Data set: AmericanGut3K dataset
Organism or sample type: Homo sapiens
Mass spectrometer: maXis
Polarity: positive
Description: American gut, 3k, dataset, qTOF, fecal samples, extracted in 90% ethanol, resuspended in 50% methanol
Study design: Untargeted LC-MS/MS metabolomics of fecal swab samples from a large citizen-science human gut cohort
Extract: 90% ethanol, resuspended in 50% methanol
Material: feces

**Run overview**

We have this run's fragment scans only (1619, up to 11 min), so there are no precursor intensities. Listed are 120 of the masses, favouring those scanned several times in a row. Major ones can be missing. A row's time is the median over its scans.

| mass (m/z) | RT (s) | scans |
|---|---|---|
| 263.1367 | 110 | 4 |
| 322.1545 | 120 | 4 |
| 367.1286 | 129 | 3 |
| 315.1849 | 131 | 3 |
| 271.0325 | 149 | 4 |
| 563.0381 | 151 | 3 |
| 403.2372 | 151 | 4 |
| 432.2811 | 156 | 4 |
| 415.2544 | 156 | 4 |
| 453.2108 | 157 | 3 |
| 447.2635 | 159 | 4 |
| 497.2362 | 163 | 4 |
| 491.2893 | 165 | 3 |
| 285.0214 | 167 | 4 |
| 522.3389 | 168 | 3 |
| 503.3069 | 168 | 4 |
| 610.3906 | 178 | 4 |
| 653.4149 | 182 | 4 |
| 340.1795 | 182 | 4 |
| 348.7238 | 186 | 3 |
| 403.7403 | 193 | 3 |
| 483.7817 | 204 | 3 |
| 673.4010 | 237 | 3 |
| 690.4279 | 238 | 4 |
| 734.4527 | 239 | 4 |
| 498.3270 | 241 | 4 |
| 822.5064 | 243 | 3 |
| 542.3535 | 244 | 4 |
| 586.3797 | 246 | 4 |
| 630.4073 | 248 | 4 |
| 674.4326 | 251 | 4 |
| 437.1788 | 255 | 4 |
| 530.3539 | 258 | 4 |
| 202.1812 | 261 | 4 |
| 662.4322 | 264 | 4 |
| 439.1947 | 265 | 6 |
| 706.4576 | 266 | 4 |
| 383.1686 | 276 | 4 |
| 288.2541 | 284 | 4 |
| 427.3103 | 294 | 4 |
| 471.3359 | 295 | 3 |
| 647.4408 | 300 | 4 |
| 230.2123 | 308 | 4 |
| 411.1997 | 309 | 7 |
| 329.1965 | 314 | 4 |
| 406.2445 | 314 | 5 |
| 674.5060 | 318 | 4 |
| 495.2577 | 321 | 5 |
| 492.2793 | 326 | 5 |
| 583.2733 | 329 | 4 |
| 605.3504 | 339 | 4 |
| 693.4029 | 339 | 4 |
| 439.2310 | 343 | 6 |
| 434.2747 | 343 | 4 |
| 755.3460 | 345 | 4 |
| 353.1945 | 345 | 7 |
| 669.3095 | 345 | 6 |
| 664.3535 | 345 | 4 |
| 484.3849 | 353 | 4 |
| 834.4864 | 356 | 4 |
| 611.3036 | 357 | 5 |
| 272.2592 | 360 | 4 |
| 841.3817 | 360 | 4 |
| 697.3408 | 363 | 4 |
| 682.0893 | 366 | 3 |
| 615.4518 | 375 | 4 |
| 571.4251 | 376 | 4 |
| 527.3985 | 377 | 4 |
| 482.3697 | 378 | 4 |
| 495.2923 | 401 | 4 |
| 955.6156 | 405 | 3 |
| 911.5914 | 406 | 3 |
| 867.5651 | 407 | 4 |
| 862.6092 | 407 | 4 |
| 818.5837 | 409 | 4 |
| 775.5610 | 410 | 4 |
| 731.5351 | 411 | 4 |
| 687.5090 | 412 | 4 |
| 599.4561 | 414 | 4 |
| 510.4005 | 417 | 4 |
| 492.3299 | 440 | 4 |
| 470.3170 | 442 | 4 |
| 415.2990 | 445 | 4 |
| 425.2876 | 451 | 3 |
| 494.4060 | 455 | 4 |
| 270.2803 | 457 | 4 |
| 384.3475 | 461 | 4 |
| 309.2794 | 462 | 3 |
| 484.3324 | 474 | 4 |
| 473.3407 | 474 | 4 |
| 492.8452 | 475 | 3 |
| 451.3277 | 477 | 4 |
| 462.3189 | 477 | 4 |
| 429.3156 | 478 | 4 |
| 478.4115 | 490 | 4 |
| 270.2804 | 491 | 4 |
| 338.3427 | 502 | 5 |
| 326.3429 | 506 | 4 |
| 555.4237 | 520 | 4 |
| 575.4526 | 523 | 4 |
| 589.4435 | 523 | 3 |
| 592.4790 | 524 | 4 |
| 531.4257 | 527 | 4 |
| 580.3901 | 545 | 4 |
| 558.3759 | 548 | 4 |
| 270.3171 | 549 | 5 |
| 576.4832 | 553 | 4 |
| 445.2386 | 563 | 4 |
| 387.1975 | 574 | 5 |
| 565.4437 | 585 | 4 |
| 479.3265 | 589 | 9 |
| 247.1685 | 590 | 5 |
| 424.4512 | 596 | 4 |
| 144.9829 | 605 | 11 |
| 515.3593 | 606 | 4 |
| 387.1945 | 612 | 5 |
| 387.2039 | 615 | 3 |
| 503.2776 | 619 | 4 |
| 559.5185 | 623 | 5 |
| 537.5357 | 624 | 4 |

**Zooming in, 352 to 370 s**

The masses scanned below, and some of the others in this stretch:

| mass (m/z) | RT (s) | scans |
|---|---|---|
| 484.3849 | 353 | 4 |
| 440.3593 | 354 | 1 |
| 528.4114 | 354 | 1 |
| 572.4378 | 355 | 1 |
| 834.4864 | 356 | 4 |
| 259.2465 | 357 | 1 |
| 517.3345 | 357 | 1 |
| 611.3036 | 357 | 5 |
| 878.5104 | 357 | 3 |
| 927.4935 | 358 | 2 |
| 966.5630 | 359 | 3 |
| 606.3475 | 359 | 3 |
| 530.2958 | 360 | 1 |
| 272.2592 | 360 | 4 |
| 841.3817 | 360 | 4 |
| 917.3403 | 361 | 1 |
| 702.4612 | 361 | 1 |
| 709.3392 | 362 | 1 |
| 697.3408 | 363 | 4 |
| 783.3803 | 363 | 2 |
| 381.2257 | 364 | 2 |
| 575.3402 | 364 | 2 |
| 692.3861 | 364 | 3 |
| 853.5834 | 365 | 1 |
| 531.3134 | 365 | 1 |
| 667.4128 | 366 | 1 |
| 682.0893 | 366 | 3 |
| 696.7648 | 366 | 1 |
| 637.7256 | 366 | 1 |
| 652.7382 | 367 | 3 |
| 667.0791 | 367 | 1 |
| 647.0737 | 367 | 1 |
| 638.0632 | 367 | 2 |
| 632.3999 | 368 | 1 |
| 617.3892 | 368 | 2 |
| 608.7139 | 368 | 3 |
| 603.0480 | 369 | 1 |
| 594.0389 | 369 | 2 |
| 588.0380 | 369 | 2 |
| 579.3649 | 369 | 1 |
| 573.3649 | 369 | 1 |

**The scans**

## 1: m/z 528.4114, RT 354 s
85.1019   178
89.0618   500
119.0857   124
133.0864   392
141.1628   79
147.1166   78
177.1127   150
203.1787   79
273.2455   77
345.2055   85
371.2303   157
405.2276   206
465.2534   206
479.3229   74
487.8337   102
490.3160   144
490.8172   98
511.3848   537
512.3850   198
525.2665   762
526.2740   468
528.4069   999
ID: Assigned product ions: 511.3848 C26H55O9+, 85.1019 C6H13+. Ion C26H58NO9+, likely [M+NH4]+ of C26H54O9; structure open.

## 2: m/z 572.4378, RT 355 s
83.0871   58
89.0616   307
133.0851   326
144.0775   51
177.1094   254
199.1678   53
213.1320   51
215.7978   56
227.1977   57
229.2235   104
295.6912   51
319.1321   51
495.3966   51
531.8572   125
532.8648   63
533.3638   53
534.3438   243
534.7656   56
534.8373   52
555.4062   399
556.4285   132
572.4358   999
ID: Best ion formula, uncertain: C28H62NO10+.

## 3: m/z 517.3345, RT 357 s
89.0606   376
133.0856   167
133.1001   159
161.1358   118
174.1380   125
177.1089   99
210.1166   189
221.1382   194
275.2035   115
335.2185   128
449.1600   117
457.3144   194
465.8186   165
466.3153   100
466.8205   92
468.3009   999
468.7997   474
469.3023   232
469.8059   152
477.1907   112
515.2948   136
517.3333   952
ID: Losses from the precursor: C2H4O2 to 457.3144.

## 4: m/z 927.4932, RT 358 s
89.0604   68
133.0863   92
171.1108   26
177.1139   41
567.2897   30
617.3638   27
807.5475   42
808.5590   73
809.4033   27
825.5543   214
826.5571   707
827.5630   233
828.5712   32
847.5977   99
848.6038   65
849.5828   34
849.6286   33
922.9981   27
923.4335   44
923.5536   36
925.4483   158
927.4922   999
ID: Fragments with one fitting formula: 89.0604 C4H9O2+.

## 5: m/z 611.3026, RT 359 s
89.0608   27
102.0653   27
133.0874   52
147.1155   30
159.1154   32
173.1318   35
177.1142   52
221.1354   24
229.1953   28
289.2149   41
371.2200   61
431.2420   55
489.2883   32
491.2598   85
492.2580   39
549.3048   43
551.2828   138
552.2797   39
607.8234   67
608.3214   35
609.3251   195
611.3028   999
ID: Ion C29H48NaO12+, likely [M+Na]+ of C29H48O12; structure open. This scan alone may not settle the call. (p = 0.79)

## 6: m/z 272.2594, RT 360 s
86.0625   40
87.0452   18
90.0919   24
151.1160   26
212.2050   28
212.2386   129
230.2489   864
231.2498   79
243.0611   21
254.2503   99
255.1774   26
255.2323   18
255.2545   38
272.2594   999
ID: The ion is C16H34NO2+. This scan alone may not settle the call. (p = 0.97)

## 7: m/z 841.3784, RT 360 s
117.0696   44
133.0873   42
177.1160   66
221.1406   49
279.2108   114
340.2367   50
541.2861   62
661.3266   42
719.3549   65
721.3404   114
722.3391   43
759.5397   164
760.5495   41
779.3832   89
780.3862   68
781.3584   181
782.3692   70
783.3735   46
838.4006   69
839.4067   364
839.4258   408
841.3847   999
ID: Best ion formula, uncertain: C39H62NaO18+. This ion alone may not settle the call.

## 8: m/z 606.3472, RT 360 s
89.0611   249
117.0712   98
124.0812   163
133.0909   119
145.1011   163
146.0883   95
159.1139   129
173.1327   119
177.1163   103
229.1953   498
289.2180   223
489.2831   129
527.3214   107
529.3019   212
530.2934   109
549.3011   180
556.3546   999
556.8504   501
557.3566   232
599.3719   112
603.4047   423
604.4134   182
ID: Comes out with scan 5, and together they fit one molecule, C29H48O12, as [M+Na]+ there and [M+NH4]+ here. So this ion is probably C29H52NO12+.

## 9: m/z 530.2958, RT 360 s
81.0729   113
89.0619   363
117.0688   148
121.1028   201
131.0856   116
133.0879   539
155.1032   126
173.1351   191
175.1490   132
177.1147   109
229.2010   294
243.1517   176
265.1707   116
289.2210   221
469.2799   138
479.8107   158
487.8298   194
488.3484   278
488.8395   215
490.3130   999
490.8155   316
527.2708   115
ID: Peaks explained: 469.2799 C25H41O8+, 131.0856 C10H11+, 117.0688 C9H9+. Best ion formula, uncertain: C26H44NO10+. Some main peaks are unassigned, so the spectrum may be mixed.

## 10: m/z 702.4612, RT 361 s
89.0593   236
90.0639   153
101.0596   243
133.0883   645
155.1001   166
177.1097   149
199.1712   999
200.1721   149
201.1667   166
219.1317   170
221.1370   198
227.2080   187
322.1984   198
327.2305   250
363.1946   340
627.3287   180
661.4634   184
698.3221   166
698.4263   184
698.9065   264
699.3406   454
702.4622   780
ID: Best ion formula, uncertain: C33H68NO14+. This scan alone may not settle the call.

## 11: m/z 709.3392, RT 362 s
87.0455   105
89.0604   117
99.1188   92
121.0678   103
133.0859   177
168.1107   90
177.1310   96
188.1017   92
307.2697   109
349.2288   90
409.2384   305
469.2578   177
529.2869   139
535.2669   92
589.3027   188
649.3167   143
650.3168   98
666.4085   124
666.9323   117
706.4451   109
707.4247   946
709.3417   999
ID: Best ion formula, uncertain: C34H54NaO14+. This scan alone may not settle the call.

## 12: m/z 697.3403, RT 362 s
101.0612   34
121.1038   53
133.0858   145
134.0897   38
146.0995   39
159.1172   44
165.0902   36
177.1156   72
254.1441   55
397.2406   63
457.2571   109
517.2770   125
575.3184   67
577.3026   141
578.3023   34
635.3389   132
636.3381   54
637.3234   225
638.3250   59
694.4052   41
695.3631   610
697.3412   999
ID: Best ion formula, uncertain: C33H54NaO14+. This scan alone may not settle the call. (p = 0.80)

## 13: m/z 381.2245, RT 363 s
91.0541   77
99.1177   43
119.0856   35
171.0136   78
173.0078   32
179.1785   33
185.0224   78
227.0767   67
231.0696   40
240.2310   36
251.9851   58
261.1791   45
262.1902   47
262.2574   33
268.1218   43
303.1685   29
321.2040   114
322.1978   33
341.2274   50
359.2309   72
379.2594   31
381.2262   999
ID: Best ion formula, uncertain: C19H34NaO6+. This scan alone may not settle the call.

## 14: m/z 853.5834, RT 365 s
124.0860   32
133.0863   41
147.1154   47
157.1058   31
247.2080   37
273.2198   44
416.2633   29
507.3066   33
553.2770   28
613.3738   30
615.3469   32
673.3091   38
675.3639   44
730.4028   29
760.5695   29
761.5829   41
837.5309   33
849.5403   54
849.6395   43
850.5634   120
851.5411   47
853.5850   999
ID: Best ion formula, uncertain: C42H86NaO15+. This ion alone may not settle the call.

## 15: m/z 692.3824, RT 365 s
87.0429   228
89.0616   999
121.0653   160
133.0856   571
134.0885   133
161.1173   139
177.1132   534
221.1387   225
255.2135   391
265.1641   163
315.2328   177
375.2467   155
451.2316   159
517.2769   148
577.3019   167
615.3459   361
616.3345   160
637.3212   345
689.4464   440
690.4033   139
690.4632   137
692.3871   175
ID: Best ion formula, uncertain: C33H58NO14+. This scan alone may not settle the call.

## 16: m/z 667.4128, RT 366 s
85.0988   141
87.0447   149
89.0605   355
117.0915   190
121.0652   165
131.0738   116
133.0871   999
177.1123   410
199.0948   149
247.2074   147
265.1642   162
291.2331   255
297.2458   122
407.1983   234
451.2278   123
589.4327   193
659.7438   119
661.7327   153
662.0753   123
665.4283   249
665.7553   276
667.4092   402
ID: Fragments with one fitting formula: 121.0652 C8H9O+, 117.0915 C6H13O2+, 89.0605 C4H9O2+, 87.0447 C4H7O2+. Possible markers: 89.0605 (polyethylene glycol unit).

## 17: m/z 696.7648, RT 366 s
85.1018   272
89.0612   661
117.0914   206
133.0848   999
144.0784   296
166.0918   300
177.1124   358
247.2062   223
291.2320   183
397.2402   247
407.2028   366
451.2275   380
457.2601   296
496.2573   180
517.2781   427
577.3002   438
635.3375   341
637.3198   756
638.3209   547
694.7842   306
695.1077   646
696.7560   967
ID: Fragments with one fitting formula: 117.0914 C6H13O2+, 85.1018 C6H13+.

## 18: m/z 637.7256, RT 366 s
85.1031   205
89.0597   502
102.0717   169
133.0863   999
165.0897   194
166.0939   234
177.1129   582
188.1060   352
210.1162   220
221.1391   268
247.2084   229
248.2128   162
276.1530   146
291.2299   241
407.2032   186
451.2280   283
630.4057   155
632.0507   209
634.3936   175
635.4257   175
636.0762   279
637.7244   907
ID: Fragments with one fitting formula: 89.0597 C4H9O2+. Possible markers: 89.0597 (polyethylene glycol unit).

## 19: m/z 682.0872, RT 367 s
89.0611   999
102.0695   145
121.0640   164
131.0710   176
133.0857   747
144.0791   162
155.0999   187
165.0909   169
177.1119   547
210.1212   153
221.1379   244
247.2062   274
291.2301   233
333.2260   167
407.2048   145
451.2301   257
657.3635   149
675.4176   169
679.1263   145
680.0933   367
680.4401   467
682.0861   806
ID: Fragments with one fitting formula: 131.0710 C6H11O3+.

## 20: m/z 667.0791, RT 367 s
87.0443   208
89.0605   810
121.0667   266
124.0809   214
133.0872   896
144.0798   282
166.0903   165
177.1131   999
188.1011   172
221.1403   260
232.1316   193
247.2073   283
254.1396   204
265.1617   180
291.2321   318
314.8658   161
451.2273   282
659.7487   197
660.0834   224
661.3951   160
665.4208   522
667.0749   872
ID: Fragments with one fitting formula: 144.0798 C10H10N+, 89.0605 C4H9O2+, 87.0443 C4H7O2+. Possible markers: 89.0605 (polyethylene glycol unit).

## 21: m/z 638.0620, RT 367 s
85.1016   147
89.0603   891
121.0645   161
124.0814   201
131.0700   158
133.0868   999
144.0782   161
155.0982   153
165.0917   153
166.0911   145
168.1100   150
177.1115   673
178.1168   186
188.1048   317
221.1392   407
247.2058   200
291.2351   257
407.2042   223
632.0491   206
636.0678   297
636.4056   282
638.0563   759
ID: Fragments with one fitting formula: 165.0917 C10H13O2+, 89.0603 C4H9O2+, 85.1016 C6H13+. Possible markers: 89.0603 (polyethylene glycol unit).

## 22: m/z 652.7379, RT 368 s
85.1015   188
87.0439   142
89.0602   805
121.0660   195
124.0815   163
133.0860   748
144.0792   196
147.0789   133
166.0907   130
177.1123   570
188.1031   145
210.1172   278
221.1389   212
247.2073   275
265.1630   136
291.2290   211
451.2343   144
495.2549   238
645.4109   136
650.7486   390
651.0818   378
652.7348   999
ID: Fragments with one fitting formula: 89.0602 C4H9O2+, 87.0439 C4H7O2+, 85.1015 C6H13+. Possible markers: 89.0602 (polyethylene glycol unit).

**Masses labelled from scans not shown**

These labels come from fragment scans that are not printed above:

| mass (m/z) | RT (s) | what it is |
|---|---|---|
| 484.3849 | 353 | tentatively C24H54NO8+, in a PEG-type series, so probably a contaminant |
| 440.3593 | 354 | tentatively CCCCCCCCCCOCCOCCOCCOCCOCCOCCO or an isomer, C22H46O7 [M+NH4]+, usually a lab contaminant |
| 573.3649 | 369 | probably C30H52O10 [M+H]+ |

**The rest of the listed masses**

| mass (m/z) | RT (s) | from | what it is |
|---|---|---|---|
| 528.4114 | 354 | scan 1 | probably C26H54O9 [M+NH4]+, in a PEG-type series, so probably a contaminant |
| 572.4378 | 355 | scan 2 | tentatively C28H62NO10+, in a PEG-type series, so probably a contaminant |
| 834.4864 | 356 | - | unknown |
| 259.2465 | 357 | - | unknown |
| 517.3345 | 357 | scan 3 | unknown |
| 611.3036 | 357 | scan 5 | probably C29H48O12 [M+Na]+ |
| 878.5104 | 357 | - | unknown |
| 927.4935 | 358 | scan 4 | unknown |
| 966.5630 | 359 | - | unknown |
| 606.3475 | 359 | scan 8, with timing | probably [M+NH4]+ of the molecule that gives 611.3036 (C29H48O12) |
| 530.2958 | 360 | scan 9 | tentatively C26H44NO10+ (the spectrum may be mixed) |
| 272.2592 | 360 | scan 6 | probably C16H34NO2+ |
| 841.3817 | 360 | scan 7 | tentatively C39H62NaO18+ |
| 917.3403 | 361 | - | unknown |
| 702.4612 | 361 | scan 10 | tentatively C33H68NO14+ |
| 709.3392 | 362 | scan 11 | tentatively C34H54NaO14+ |
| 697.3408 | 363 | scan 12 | tentatively C33H54NaO14+ |
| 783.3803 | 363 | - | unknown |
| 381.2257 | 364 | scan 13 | tentatively C19H34NaO6+ |
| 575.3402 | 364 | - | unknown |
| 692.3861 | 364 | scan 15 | tentatively C33H58NO14+ |
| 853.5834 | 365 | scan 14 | tentatively C42H86NaO15+ |
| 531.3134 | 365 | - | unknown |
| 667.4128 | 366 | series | probably a PEG-type polymer or detergent, one of a series 44.026 Da apart in neutral mass |
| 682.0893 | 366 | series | probably a PEG-type polymer or detergent, one of a series 44.026 Da apart in neutral mass |
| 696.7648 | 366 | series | probably a PEG-type polymer or detergent, one of a series 44.026 Da apart in neutral mass |
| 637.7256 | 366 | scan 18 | unknown |
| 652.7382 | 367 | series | probably a PEG-type polymer or detergent, one of a series 44.026 Da apart in neutral mass |
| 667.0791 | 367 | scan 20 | unknown |
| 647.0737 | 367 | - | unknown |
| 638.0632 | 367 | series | probably a PEG-type polymer or detergent, one of a series 44.026 Da apart in neutral mass |
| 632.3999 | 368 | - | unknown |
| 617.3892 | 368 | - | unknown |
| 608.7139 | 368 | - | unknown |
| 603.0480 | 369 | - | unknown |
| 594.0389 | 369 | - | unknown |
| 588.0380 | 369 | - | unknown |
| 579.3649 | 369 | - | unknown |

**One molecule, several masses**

- At 357 s, 2 masses probably come from one molecule, C29H48O12: 611.3036 [M+Na]+ and 606.3475 [M+NH4]+.